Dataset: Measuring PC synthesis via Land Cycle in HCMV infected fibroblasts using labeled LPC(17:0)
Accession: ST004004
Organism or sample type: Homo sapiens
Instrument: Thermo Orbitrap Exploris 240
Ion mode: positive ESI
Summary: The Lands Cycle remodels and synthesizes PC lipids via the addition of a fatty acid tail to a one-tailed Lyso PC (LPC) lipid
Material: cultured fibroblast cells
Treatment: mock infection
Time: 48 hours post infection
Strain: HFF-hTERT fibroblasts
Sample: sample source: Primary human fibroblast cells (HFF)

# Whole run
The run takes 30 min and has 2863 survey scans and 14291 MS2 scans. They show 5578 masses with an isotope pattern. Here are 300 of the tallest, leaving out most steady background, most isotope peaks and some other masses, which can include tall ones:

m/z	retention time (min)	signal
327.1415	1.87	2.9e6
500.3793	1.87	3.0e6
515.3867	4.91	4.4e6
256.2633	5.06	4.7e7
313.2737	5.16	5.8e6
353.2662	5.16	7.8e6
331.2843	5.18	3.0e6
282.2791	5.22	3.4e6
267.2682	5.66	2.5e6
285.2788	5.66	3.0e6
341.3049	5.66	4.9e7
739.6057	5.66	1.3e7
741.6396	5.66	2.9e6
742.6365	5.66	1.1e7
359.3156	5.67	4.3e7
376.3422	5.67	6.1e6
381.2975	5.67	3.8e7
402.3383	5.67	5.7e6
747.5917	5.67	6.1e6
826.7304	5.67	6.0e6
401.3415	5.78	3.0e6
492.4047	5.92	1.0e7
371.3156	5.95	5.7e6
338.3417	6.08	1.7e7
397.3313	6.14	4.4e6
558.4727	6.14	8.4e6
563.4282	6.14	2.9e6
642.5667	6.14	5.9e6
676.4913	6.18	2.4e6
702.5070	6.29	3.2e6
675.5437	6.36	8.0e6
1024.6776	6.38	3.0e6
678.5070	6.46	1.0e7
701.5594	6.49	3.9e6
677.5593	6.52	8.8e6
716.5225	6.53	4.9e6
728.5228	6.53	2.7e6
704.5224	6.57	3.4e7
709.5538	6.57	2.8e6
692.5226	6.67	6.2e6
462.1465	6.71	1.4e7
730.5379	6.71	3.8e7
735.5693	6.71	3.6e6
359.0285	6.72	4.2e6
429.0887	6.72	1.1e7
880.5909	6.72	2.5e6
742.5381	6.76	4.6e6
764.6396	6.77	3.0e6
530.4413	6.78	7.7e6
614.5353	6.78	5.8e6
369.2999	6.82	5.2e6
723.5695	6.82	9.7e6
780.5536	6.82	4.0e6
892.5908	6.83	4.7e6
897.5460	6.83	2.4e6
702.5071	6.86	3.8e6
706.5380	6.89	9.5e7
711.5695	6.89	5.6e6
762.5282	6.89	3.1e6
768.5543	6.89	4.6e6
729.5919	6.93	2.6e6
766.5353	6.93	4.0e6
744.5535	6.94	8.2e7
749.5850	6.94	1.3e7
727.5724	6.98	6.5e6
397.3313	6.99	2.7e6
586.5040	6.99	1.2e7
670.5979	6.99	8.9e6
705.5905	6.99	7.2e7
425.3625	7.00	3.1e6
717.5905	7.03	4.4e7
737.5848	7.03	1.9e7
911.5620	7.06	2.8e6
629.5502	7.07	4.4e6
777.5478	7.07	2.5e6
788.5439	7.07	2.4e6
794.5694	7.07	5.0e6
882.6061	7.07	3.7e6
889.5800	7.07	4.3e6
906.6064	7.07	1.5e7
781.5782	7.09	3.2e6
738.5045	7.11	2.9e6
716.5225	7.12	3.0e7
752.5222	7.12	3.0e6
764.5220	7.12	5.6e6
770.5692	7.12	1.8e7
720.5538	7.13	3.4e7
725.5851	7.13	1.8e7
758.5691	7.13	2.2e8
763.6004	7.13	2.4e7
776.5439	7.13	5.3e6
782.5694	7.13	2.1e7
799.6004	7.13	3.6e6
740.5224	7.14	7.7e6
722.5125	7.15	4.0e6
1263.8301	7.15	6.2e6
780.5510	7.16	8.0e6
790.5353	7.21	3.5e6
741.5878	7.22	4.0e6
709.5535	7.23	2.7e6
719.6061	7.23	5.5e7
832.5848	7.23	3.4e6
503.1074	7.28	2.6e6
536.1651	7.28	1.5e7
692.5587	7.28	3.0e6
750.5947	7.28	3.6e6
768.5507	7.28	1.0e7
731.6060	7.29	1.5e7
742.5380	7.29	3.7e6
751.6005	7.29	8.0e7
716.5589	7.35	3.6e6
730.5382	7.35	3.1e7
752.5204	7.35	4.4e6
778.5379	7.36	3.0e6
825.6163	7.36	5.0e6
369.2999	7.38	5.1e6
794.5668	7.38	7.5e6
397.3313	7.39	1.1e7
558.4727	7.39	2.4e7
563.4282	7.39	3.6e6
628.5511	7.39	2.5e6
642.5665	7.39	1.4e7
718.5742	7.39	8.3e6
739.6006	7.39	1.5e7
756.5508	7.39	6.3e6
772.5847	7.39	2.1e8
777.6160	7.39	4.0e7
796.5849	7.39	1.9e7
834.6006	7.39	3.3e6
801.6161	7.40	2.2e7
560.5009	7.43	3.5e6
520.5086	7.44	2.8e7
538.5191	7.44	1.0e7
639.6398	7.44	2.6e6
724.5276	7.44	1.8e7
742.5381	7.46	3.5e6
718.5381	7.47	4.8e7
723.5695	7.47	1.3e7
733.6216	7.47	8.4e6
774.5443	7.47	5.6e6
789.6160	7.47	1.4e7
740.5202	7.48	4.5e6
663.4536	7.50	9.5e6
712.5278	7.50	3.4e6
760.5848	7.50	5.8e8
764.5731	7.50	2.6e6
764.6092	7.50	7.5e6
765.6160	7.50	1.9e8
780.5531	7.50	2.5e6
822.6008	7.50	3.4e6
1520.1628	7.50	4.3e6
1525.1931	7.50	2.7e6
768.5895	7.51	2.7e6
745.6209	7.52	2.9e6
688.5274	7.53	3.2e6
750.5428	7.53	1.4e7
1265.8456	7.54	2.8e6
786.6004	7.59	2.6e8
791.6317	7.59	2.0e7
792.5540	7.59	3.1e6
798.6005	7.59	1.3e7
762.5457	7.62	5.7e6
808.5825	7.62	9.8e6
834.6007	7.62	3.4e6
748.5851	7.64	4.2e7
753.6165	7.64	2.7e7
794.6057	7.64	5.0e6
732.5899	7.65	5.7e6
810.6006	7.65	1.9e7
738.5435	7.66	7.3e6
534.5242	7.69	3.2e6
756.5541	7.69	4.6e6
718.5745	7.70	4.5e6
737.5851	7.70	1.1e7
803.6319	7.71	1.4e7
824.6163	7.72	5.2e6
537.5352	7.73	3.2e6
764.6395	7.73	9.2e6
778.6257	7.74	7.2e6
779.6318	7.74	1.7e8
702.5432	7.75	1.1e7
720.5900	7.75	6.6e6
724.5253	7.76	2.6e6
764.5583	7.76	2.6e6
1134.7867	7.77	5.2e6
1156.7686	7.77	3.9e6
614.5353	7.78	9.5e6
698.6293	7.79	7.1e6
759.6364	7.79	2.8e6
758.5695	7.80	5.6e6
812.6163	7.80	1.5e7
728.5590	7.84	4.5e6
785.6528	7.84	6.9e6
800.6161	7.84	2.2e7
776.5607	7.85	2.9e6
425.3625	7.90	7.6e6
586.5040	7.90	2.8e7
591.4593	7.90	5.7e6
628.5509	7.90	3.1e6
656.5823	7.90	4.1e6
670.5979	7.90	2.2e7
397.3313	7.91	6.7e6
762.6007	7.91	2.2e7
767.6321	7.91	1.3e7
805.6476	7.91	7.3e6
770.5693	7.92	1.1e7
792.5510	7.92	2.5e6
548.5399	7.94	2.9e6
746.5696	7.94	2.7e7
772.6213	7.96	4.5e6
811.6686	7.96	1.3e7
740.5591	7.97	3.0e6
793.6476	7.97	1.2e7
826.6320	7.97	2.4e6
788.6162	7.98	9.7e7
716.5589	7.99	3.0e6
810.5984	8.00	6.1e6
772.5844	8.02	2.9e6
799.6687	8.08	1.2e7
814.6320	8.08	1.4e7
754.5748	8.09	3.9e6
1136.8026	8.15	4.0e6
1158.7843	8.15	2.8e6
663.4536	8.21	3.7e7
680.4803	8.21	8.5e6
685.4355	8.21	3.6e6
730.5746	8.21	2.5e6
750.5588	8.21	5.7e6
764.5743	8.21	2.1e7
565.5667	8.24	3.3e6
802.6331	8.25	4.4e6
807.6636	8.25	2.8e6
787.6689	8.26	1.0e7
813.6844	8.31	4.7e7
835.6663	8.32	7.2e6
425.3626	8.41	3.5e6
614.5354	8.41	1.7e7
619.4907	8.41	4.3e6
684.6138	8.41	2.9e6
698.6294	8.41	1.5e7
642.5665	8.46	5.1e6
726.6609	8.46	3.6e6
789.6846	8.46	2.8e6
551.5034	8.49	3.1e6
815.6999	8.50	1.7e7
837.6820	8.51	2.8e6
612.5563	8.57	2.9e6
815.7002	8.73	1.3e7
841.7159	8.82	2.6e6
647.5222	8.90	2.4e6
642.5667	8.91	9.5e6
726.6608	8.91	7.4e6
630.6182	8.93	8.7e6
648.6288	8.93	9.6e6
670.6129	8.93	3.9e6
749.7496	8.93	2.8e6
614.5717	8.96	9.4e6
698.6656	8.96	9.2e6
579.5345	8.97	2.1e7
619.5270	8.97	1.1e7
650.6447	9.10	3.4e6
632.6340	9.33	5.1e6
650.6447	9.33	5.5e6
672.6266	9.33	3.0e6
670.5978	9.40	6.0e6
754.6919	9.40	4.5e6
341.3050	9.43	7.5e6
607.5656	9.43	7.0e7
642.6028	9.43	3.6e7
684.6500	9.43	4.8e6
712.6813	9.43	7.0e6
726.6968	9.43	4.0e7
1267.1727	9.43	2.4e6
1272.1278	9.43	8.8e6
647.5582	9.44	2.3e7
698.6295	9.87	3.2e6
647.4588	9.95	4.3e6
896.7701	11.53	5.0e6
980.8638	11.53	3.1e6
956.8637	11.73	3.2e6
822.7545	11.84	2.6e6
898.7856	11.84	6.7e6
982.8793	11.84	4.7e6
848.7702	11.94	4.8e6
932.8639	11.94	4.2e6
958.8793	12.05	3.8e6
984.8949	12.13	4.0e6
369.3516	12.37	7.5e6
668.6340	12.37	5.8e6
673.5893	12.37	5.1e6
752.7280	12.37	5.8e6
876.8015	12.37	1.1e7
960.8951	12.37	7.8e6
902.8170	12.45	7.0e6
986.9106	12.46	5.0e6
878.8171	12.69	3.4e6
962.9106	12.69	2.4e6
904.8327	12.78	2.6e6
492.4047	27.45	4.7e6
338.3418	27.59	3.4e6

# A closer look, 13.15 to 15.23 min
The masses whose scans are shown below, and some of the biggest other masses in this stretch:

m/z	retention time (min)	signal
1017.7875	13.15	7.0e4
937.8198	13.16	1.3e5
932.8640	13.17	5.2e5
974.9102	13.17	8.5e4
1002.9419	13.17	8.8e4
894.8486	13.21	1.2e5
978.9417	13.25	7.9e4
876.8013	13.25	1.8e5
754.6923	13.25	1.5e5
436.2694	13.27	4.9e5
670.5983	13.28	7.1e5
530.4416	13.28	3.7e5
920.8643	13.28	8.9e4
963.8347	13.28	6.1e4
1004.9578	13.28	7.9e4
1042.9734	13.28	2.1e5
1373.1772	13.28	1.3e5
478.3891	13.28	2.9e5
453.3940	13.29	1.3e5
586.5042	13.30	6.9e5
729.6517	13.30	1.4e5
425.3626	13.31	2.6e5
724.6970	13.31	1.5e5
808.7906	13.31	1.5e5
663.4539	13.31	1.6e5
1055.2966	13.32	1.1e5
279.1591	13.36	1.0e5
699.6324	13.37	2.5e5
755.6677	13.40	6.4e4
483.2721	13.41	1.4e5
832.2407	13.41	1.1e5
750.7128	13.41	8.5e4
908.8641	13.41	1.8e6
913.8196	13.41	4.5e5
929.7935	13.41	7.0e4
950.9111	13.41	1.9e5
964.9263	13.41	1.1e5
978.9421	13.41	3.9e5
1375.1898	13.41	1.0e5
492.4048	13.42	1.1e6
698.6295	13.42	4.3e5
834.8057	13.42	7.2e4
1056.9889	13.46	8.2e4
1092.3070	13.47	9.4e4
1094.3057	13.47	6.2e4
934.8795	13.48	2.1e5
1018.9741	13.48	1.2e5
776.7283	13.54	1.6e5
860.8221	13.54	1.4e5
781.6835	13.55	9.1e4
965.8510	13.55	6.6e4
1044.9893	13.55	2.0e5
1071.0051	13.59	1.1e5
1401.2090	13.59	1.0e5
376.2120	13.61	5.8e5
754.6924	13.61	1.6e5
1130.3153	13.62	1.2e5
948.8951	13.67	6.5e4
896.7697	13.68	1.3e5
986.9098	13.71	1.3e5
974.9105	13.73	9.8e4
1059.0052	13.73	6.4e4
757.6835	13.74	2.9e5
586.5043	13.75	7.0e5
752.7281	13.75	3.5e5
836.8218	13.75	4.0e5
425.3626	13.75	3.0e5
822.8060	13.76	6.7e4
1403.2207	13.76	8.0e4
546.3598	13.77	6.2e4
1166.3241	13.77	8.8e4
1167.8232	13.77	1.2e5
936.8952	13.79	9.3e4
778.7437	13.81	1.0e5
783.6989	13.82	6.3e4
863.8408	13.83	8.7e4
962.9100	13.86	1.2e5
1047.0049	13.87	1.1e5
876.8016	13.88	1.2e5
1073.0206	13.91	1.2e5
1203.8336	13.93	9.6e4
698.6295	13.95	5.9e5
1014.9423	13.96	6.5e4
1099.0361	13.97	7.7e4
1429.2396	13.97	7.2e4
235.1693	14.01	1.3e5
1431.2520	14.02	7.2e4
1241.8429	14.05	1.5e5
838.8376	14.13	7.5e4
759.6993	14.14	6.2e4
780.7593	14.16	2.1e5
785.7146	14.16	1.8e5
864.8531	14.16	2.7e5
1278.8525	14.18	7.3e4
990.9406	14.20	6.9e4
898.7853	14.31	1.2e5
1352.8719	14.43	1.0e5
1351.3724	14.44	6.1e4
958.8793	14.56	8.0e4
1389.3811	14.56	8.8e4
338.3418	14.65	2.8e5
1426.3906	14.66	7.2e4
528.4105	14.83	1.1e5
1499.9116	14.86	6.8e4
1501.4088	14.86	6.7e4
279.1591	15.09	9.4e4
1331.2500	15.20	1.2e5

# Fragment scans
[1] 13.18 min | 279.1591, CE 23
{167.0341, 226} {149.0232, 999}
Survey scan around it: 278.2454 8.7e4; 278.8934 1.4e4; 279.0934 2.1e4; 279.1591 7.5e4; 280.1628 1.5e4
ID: The ion is C16H23O4+. Class: Benzene and substituted derivatives. This scan alone may not settle the call.
Ranked candidates for C16H22O4 [M+H]+: Dibutyl phthalate, CCCCOC(=O)c1ccccc1C(=O)OCCCC, p=0.14; Diisobutyl phthalate, CC(C)COC(=O)c1ccccc1C(=O)OCC(C)C, p=0.04; Octyl hydrogen phthalate, CCCCCCCCOC(=O)c1ccccc1C(=O)O, p=0.04; something else, p=0.78
Annotated peaks: 167.0341: C8H7O4+ (C8H16 lost); 149.0232: C8H5O3+ (C8H18O lost)

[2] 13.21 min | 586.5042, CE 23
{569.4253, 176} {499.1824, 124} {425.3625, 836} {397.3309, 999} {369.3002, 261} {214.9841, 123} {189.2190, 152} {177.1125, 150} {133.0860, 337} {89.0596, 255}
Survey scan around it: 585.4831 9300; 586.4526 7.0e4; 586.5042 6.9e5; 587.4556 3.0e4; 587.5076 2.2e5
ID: Best ion formula, uncertain: C34H68NO6+.
Annotated peaks: 425.3625: C26H49O4+ (C8H19NO2 lost); 397.3309: C24H45O4+ (C10H23NO2 lost); 369.3002: C22H41O4+

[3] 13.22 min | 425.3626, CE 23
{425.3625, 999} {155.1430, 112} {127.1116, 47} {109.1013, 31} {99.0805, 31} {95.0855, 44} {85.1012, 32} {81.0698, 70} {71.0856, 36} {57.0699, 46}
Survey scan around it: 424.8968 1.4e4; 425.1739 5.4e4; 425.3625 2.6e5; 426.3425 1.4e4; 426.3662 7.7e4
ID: The ion is C26H49O4+. May be an in-source fragment.
Annotated peaks: 425.3625: C26H49O4+ (precursor); 155.1430: C10H19O+; 127.1116: C8H15O+; 109.1013: C8H13+; 99.0805: C6H11O+; 95.0855: C7H11+; 85.1012: C6H13+; 81.0698: C6H9+; 71.0856: C5H11+; 57.0699: C4H9+

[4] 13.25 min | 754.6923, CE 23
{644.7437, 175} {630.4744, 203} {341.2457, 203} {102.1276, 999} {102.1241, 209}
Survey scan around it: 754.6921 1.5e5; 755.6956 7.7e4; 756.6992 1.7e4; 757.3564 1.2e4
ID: The ion is C46H92NO6+.

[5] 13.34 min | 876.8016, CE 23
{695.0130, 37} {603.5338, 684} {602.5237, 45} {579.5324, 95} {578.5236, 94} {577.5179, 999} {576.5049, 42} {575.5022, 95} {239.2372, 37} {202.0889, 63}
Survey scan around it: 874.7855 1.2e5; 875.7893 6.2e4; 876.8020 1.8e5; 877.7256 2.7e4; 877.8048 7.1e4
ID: Level 3: TG 52:2 | C55H102O6 | [M+NH4]+.
Annotated peaks: 603.5338: C39H71O4+; 577.5179: C37H69O4+; 575.5022: C37H67O4+

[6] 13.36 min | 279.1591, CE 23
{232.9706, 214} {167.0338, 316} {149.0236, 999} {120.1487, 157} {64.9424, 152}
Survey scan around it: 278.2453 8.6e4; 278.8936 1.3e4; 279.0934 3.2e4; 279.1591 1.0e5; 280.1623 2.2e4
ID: Ion C16H23O4+, likely [M+H]+ of C16H22O4; structure open.
Annotated peaks: 167.0338: C8H7O4+ (C8H16 lost); 149.0236: C8H5O3+ (C8H18O lost)

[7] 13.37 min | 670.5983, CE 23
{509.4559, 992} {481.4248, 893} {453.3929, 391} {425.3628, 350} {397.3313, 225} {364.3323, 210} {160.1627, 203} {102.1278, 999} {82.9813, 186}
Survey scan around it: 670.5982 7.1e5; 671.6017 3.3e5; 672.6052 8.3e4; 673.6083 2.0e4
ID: The ion is C40H80NO6+.
Annotated peaks: 509.4559: C32H61O4+ (C8H19NO2 lost); 481.4248: C30H57O4+ (C10H23NO2 lost); 453.3929: C28H53O4+; 425.3628: C26H49O4+; 397.3313: C24H45O4+

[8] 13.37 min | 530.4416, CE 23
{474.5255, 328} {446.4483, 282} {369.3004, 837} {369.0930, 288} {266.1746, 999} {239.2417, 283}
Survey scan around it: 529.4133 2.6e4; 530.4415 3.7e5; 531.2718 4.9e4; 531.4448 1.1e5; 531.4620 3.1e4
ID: Best ion formula, uncertain: C30H60NO6+.
Annotated peaks: 369.3004: C22H41O4+ (C8H19NO2 lost); 266.1746: C15H24NO3+

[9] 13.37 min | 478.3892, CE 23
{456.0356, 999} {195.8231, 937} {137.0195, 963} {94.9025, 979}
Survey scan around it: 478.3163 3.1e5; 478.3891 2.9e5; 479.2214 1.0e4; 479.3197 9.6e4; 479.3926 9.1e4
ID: Best ion formula, uncertain: C29H52NO4+. Much of the strong signal is not assigned to this ion. The spectrum may be mixed.

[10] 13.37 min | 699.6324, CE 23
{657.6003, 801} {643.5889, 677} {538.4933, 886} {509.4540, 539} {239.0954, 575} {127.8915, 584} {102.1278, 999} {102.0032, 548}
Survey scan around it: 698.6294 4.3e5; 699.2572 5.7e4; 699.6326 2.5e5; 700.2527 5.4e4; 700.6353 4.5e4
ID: The ion is C42H84NO6+. The selected precursor is its M+1 isotope peak.

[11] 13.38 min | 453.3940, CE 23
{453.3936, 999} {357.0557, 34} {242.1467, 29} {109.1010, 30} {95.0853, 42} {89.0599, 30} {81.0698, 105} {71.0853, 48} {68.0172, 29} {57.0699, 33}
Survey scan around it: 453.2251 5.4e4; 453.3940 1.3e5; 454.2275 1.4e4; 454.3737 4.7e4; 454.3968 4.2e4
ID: Best ion formula, uncertain: C28H53O4+.
Annotated peaks: 453.3936: C28H53O4+ (precursor); 109.1010: C8H13+; 95.0853: C7H11+; 81.0698: C6H9+; 71.0853: C5H11+; 57.0699: C4H9+

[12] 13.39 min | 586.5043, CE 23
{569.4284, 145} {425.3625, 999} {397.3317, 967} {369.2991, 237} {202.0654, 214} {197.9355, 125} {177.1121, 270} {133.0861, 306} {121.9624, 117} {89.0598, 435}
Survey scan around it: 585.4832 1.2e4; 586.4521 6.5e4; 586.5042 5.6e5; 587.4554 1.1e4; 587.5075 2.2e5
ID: Best ion formula, uncertain: C34H68NO6+.
Annotated peaks: 425.3625: C26H49O4+ (C8H19NO2 lost); 397.3317: C24H45O4+ (C10H23NO2 lost); 369.2991: C22H41O4+

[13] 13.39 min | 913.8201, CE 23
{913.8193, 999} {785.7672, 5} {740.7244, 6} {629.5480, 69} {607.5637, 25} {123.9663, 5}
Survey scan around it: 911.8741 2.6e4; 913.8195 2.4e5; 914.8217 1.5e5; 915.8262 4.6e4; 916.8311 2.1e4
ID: Best ion formula, uncertain: C57H110NaO6+. This scan alone may not settle the call.
Annotated peaks: 913.8193: C57H110NaO6+ (precursor); 629.5480: C39H74NaO4+; 607.5637: C37H76NaO4+

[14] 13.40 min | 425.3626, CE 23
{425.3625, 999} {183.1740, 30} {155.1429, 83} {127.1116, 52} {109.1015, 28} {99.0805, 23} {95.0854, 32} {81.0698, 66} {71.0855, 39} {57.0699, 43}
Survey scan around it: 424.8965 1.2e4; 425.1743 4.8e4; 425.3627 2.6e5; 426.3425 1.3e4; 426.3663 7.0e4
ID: The ion is C26H49O4+. May be an in-source fragment.
Annotated peaks: 425.3625: C26H49O4+ (precursor); 183.1740: C12H23O+; 155.1429: C10H19O+; 127.1116: C8H15O+; 109.1015: C8H13+; 99.0805: C6H11O+; 95.0854: C7H11+; 81.0698: C6H9+; 71.0855: C5H11+; 57.0699: C4H9+

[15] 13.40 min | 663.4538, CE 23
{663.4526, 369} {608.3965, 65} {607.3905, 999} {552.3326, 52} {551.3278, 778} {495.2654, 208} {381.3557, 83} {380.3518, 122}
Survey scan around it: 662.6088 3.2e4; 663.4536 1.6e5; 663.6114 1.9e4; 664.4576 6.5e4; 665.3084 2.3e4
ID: Likely Tris(2,4-di-tert-butylphenyl)phosphate, CC(C)(C)c1ccc(OP(=O)(Oc2ccc(C(C)(C)C)cc2C(C)(C)C)Oc2ccc(C(C)(C)C)cc2C(C)(C)C)c(C(C)(C)C)c1 (C42H63O4P, [M+H]+).
Ranked candidates for C42H63O4P [M+H]+: Tris(2,4-di-tert-butylphenyl)phosphate, CC(C)(C)c1ccc(OP(=O)(Oc2ccc(C(C)(C)C)cc2C(C)(C)C)Oc2ccc(C(C)(C)C)cc2C(C)(C)C)c(C(C)(C)C)c1, p=0.78; something else, p=0.22
Annotated peaks: 663.4526: C42H64O4P+ (precursor); 607.3905: C38H56O4P+ (C4H8 lost); 551.3278: C34H48O4P+ (C8H16 lost); 495.2654: C30H40O4P+ (C12H24 lost)

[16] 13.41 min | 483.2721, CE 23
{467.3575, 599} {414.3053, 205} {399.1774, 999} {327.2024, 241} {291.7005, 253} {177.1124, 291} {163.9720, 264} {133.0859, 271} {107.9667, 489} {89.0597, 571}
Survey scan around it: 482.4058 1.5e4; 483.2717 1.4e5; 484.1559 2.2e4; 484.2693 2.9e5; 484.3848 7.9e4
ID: Unknown.

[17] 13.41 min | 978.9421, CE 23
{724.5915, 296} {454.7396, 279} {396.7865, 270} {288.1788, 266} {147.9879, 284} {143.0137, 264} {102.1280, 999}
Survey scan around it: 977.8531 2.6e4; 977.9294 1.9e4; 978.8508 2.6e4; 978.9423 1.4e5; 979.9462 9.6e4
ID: The ion is C62H124NO6+.

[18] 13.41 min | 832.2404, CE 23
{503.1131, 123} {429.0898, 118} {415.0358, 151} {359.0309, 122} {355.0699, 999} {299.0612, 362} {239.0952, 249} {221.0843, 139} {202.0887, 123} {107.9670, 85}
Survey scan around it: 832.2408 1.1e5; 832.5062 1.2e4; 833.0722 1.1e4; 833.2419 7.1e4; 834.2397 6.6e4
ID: Reads as siloxane background ion.

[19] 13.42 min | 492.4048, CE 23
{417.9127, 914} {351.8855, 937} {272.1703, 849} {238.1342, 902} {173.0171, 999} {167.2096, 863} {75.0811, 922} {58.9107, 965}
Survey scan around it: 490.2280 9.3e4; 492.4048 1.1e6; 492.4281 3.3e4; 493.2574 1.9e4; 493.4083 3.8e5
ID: Best ion formula, uncertain: C30H54NO4+. This scan alone may not settle the call. Much of the strong signal is not assigned to this ion.

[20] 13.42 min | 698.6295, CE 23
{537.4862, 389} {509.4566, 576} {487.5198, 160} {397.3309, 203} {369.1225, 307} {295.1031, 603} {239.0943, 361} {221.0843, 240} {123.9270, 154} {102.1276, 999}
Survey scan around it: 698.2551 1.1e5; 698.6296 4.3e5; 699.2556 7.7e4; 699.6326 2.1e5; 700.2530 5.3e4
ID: The ion is C42H84NO6+.

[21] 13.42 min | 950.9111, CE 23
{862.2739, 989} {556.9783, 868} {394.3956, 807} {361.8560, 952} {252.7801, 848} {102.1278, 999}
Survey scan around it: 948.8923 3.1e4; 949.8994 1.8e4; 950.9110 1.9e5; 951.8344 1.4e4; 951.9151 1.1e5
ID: Best ion formula, uncertain: C60H120NO6+. Much of the strong signal is not assigned to this ion.

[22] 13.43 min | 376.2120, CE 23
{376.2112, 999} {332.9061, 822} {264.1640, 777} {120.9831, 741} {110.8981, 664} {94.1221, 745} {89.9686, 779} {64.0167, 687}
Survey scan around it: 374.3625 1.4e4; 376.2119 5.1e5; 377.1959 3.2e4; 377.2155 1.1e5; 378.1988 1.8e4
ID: Best ion formula, uncertain: C21H30NO5+. This scan alone may not settle the call. Much of the strong signal is not assigned to this ion.

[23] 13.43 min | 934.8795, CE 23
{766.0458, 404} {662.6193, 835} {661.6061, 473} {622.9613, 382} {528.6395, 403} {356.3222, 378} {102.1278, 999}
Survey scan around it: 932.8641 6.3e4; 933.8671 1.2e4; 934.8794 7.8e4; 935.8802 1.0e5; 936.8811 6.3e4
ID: Best ion formula, uncertain: C59H116NO6+.

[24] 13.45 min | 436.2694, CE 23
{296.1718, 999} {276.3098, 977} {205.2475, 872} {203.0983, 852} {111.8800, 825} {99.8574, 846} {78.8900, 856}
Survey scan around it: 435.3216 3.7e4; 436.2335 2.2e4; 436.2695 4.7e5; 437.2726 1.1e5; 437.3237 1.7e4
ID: Best ion formula, uncertain: C24H38NO6+. This scan alone may not settle the call. Much of the strong signal is not assigned to this ion.

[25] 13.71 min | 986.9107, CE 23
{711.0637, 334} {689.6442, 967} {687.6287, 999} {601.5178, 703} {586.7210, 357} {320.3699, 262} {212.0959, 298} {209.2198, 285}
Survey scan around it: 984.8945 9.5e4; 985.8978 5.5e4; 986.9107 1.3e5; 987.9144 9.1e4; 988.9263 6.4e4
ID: Lipid: TG 60:3 (C63H116O6, [M+NH4]+).
Annotated peaks: 689.6442: C45H85O4+; 687.6287: C45H83O4+; 601.5178: C39H69O4+

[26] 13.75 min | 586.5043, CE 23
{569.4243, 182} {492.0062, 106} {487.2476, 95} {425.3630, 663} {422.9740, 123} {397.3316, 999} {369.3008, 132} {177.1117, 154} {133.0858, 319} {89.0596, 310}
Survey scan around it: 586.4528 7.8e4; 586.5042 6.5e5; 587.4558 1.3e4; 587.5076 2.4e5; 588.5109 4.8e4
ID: Best ion formula, uncertain: C34H68NO6+.
Annotated peaks: 425.3630: C26H49O4+ (C8H19NO2 lost); 397.3316: C24H45O4+ (C10H23NO2 lost); 369.3008: C22H41O4+

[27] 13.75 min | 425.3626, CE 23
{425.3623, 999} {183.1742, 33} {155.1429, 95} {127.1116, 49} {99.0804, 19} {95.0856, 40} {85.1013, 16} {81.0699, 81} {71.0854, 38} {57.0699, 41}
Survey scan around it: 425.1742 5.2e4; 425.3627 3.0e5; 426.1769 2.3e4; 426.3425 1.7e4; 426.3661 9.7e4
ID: The ion is C26H49O4+. May be an in-source fragment.
Annotated peaks: 425.3623: C26H49O4+ (precursor); 183.1742: C12H23O+; 155.1429: C10H19O+; 127.1116: C8H15O+; 99.0804: C6H11O+; 95.0856: C7H11+; 85.1013: C6H13+; 81.0699: C6H9+; 71.0854: C5H11+; 57.0699: C4H9+

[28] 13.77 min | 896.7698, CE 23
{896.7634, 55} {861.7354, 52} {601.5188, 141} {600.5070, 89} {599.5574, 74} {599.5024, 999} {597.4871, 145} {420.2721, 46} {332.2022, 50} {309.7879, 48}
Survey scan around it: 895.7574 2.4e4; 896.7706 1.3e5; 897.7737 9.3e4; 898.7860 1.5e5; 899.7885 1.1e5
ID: Level 3: TG 54:6 | C57H98O6 | [M+NH4]+.
Annotated peaks: 896.7634: C57H102NO6+ (precursor); 601.5188: C39H69O4+; 599.5024: C39H67O4+; 597.4871: C39H65O4+

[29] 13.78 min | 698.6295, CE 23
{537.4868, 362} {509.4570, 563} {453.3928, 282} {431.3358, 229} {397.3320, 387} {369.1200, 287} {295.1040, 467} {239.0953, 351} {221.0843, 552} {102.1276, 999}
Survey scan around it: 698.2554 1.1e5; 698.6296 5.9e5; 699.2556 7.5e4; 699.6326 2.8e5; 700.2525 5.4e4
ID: The ion is C42H84NO6+.
Annotated peaks: 537.4868: C34H65O4+ (C8H19NO2 lost); 509.4570: C32H61O4+ (C10H23NO2 lost); 453.3928: C28H53O4+; 431.3358: C24H47O6+; 397.3320: C24H45O4+

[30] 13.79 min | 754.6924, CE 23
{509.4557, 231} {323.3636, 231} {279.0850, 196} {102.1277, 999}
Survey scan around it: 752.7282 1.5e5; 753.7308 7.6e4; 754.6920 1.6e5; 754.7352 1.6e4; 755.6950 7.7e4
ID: The ion is C46H92NO6+. Class: Glycerolipids.
Annotated peaks: 509.4557: C32H61O4+

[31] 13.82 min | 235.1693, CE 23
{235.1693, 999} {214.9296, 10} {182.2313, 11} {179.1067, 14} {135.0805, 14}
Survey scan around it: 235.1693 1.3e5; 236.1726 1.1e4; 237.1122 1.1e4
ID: The ion is C15H23O2+.
Ranked candidates for C15H22O2 [M+H]+: 5-methoxy-2,3,4-trimethyl-6-(3-methylbut-2-enyl)phenol, COc1c(C)c(C)c(C)c(O)c1CC=C(C)C, p=0.15; something else, p=0.85
Annotated peaks: 235.1693: C15H23O2+ (precursor); 179.1067: C11H15O2+ (C4H8 lost); 135.0805: C9H11O+ (C6H12O lost)

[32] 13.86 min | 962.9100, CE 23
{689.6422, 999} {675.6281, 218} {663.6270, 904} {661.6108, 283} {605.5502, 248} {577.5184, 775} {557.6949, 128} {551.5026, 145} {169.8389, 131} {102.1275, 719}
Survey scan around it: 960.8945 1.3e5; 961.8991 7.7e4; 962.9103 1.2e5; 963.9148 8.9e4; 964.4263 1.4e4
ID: The ion is C61H120NO6+.
Annotated peaks: 689.6422: C45H85O4+; 675.6281: C44H83O4+; 663.6270: C43H83O4+; 661.6108: C43H81O4+; 605.5502: C39H73O4+; 577.5184: C37H69O4+; 551.5026: C35H67O4+

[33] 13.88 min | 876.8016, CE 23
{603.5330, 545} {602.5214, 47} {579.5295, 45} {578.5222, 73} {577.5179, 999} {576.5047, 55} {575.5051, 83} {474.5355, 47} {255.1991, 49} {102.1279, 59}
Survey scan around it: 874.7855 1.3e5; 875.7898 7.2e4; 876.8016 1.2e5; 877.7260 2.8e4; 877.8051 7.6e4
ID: Level 3: TG 52:2 | C55H102O6 | [M+NH4]+.
Annotated peaks: 603.5330: C39H71O4+; 577.5179: C37H69O4+; 102.1279: C6H16N+

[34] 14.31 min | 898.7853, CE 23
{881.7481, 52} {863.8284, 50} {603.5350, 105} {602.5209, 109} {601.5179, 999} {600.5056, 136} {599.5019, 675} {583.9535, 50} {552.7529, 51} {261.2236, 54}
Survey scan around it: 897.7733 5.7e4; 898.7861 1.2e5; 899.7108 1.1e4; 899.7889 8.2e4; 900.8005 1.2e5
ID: Lipid: TG 54:5 (C57H100O6, [M+NH4]+).
Annotated peaks: 603.5350: C39H71O4+; 601.5179: C39H69O4+; 599.5019: C39H67O4+

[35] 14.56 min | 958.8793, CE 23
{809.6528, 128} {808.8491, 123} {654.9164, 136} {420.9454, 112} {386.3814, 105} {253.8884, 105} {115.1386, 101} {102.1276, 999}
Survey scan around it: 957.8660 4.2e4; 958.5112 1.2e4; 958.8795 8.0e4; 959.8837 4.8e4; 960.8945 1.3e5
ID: The ion is C61H116NO6+. Class: Glycerolipids.
Annotated peaks: 808.8491: C53H110NO3+ (C8H6O3 lost)

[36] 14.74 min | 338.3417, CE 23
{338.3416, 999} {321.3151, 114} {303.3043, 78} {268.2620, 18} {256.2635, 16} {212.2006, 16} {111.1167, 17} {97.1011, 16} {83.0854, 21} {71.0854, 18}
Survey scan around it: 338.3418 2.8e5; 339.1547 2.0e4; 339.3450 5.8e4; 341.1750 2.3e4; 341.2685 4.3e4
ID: Ion C22H44NO+, likely [M+H]+ of C22H43NO; structure open. Class: Fatty Acyls.
Annotated peaks: 338.3416: C22H44NO+ (precursor); 321.3151: C22H41O+ (NH3 lost); 303.3043: C22H39+ (H2O + NH3 lost); 256.2635: C16H34NO+ (C6H10 lost); 212.2006: C13H26NO+ (C9H18 lost); 111.1167: C8H15+; 97.1011: C7H13+; 83.0854: C6H11+; 71.0854: C5H11+

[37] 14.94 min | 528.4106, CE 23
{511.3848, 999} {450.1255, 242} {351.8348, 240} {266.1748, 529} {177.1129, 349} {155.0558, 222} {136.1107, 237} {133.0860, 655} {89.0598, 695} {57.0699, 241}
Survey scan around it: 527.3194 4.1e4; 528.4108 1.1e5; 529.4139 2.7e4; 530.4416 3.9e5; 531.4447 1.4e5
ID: The ion is C26H58NO9+.
Annotated peaks: 511.3848: C26H55O9+ (NH3 lost); 266.1748: C15H24NO3+; 177.1129: C8H17O4+; 155.0558: C4H11O6+; 133.0860: C6H13O3+; 89.0598: C4H9O2+; 57.0699: C4H9+

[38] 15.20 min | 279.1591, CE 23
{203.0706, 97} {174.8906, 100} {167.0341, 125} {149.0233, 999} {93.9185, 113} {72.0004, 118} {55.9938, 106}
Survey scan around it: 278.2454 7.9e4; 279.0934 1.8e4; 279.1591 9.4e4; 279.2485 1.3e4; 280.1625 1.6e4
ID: Ion C16H23O4+, likely [M+H]+ of C16H22O4; structure open.
Ranked candidates for C16H22O4 [M+H]+: Diisobutyl phthalate, CC(C)COC(=O)c1ccccc1C(=O)OCC(C)C, p=0.21; Dibutyl phthalate, CCCCOC(=O)c1ccccc1C(=O)OCCCC, p=0.06; Octyl hydrogen phthalate, CCCCCCCCOC(=O)c1ccccc1C(=O)O, p=0.04; something else, p=0.69
Annotated peaks: 167.0341: C8H7O4+ (C8H16 lost); 149.0233: C8H5O3+ (C8H18O lost)

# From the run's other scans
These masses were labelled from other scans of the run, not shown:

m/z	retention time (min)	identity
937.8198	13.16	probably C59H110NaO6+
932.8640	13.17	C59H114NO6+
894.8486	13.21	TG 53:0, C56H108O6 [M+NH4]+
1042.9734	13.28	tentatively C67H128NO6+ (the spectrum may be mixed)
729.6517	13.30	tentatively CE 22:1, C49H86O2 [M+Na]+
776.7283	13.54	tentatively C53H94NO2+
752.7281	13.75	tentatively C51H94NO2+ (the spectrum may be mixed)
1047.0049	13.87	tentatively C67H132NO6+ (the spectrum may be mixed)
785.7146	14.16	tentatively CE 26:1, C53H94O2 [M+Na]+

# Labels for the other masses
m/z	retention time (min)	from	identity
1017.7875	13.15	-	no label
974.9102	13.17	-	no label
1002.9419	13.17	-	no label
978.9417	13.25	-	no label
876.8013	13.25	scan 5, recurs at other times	TG 52:2, C55H102O6 [M+NH4]+ (perhaps background, or a peak's tail)
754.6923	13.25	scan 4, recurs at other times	C46H92NO6+ (perhaps background, or a peak's tail)
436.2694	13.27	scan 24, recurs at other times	tentatively C24H38NO6+ (the spectrum may be mixed) (perhaps background, or a peak's tail)
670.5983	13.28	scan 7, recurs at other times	C40H80NO6+ (perhaps background, or a peak's tail)
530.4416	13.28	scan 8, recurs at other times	tentatively C30H60NO6+ (perhaps background, or a peak's tail)
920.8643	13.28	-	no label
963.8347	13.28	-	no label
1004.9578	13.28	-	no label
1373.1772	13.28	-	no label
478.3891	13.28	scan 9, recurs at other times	tentatively C29H52NO4+ (the spectrum may be mixed) (perhaps background, or a peak's tail)
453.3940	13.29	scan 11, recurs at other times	tentatively C28H53O4+ (perhaps background, or a peak's tail)
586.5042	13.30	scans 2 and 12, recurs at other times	tentatively C34H68NO6+ (perhaps background, or a peak's tail)
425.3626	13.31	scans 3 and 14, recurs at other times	C26H49O4+ (perhaps background, or a peak's tail)
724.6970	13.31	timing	probably [M+NH4]+ of the molecule that gives 729.6517 (tentatively CE 22:1)
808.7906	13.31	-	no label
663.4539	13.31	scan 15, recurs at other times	likely Tris(2,4-di-tert-butylphenyl)phosphate, C42H63O4P [M+H]+, usually a lab contaminant (perhaps background, or a peak's tail)
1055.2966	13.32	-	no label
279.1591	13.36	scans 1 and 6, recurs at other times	probably C16H22O4 [M+H]+ (perhaps background, or a peak's tail)
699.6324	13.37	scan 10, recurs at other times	perhaps an isotope peak of C42H84NO6+ (perhaps background, or a peak's tail)
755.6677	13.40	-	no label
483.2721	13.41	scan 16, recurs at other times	no label (perhaps background, or a peak's tail)
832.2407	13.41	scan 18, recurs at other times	probably a siloxane background ion (perhaps background, or a peak's tail)
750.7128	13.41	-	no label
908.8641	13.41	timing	probably [M+NH4]+ of the molecule that gives 913.8196 (tentatively C57H110O6)
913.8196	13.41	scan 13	tentatively C57H110NaO6+, which with 908.8641 and 929.7935 fits [M+Na]+ of C57H110O6
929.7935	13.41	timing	probably [M+K]+ of the molecule that gives 913.8196 (tentatively C57H110O6)
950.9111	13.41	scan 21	tentatively C60H120NO6+ (the spectrum may be mixed)
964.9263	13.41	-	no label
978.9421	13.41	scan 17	probably C62H124NO6+
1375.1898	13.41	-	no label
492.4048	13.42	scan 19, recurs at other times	tentatively C30H54NO4+ (the spectrum may be mixed) (perhaps background, or a peak's tail)
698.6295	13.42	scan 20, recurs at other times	probably C42H84NO6+ (perhaps background, or a peak's tail)
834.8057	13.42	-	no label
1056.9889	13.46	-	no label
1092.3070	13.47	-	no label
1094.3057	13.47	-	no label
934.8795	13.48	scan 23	tentatively C59H116NO6+
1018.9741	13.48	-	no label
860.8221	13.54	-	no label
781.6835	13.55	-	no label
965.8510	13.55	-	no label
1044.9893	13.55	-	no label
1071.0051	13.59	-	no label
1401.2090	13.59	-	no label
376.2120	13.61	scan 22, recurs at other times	tentatively C21H30NO5+ (the spectrum may be mixed) (perhaps background, or a peak's tail)
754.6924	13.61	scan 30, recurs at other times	C46H92NO6+ (perhaps background, or a peak's tail)
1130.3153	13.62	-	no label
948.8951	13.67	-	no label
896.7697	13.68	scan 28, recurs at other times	TG 54:6, C57H98O6 [M+NH4]+ (perhaps background, or a peak's tail)
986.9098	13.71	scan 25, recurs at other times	TG 60:3, C63H116O6 [M+NH4]+ (perhaps background, or a peak's tail)
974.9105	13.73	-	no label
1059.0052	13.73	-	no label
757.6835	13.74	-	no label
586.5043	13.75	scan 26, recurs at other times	tentatively C34H68NO6+ (perhaps background, or a peak's tail)
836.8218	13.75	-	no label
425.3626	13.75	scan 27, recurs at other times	C26H49O4+ (perhaps background, or a peak's tail)
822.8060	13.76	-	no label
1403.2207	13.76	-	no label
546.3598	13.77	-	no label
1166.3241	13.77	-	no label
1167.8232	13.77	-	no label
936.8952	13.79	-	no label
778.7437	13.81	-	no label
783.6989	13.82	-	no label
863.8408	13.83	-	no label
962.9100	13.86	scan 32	C61H120NO6+
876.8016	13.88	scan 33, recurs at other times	TG 52:2, C55H102O6 [M+NH4]+ (perhaps background, or a peak's tail)
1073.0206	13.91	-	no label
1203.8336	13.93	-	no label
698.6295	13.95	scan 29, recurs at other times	C42H84NO6+ (perhaps background, or a peak's tail)
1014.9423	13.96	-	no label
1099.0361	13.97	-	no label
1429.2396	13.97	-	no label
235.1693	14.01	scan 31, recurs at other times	C15H23O2+ (perhaps background, or a peak's tail)
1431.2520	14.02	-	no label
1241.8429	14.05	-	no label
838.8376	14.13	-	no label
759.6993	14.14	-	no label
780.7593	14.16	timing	probably [M+NH4]+ of the molecule that gives 785.7146 (tentatively CE 26:1)
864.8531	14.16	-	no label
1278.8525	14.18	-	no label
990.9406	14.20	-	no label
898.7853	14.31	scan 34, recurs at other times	TG 54:5, C57H100O6 [M+NH4]+ (perhaps background, or a peak's tail)
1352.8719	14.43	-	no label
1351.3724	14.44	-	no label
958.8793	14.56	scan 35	C61H116NO6+
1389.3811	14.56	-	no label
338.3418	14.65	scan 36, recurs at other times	probably C22H43NO [M+H]+ (perhaps background, or a peak's tail)
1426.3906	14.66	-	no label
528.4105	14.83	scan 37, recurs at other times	C26H58NO9+ (perhaps background, or a peak's tail)
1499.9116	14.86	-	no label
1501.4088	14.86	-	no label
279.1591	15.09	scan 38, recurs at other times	probably C16H22O4 [M+H]+ (perhaps background, or a peak's tail)
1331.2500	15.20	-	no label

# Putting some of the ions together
- At 13.30 min, 2 masses probably come from one molecule, tentatively CE 22:1 (C49H86O2): 729.6517 [M+Na]+ and 724.6970 [M+NH4]+.
- At 13.41 min, 3 masses probably come from one molecule, C57H110O6: 913.8196 [M+Na]+, 908.8641 [M+NH4]+ and 929.7935 [M+K]+.
- At 14.16 min, 2 masses probably come from one molecule, tentatively CE 26:1 (C53H94O2): 785.7146 [M+Na]+ and 780.7593 [M+NH4]+.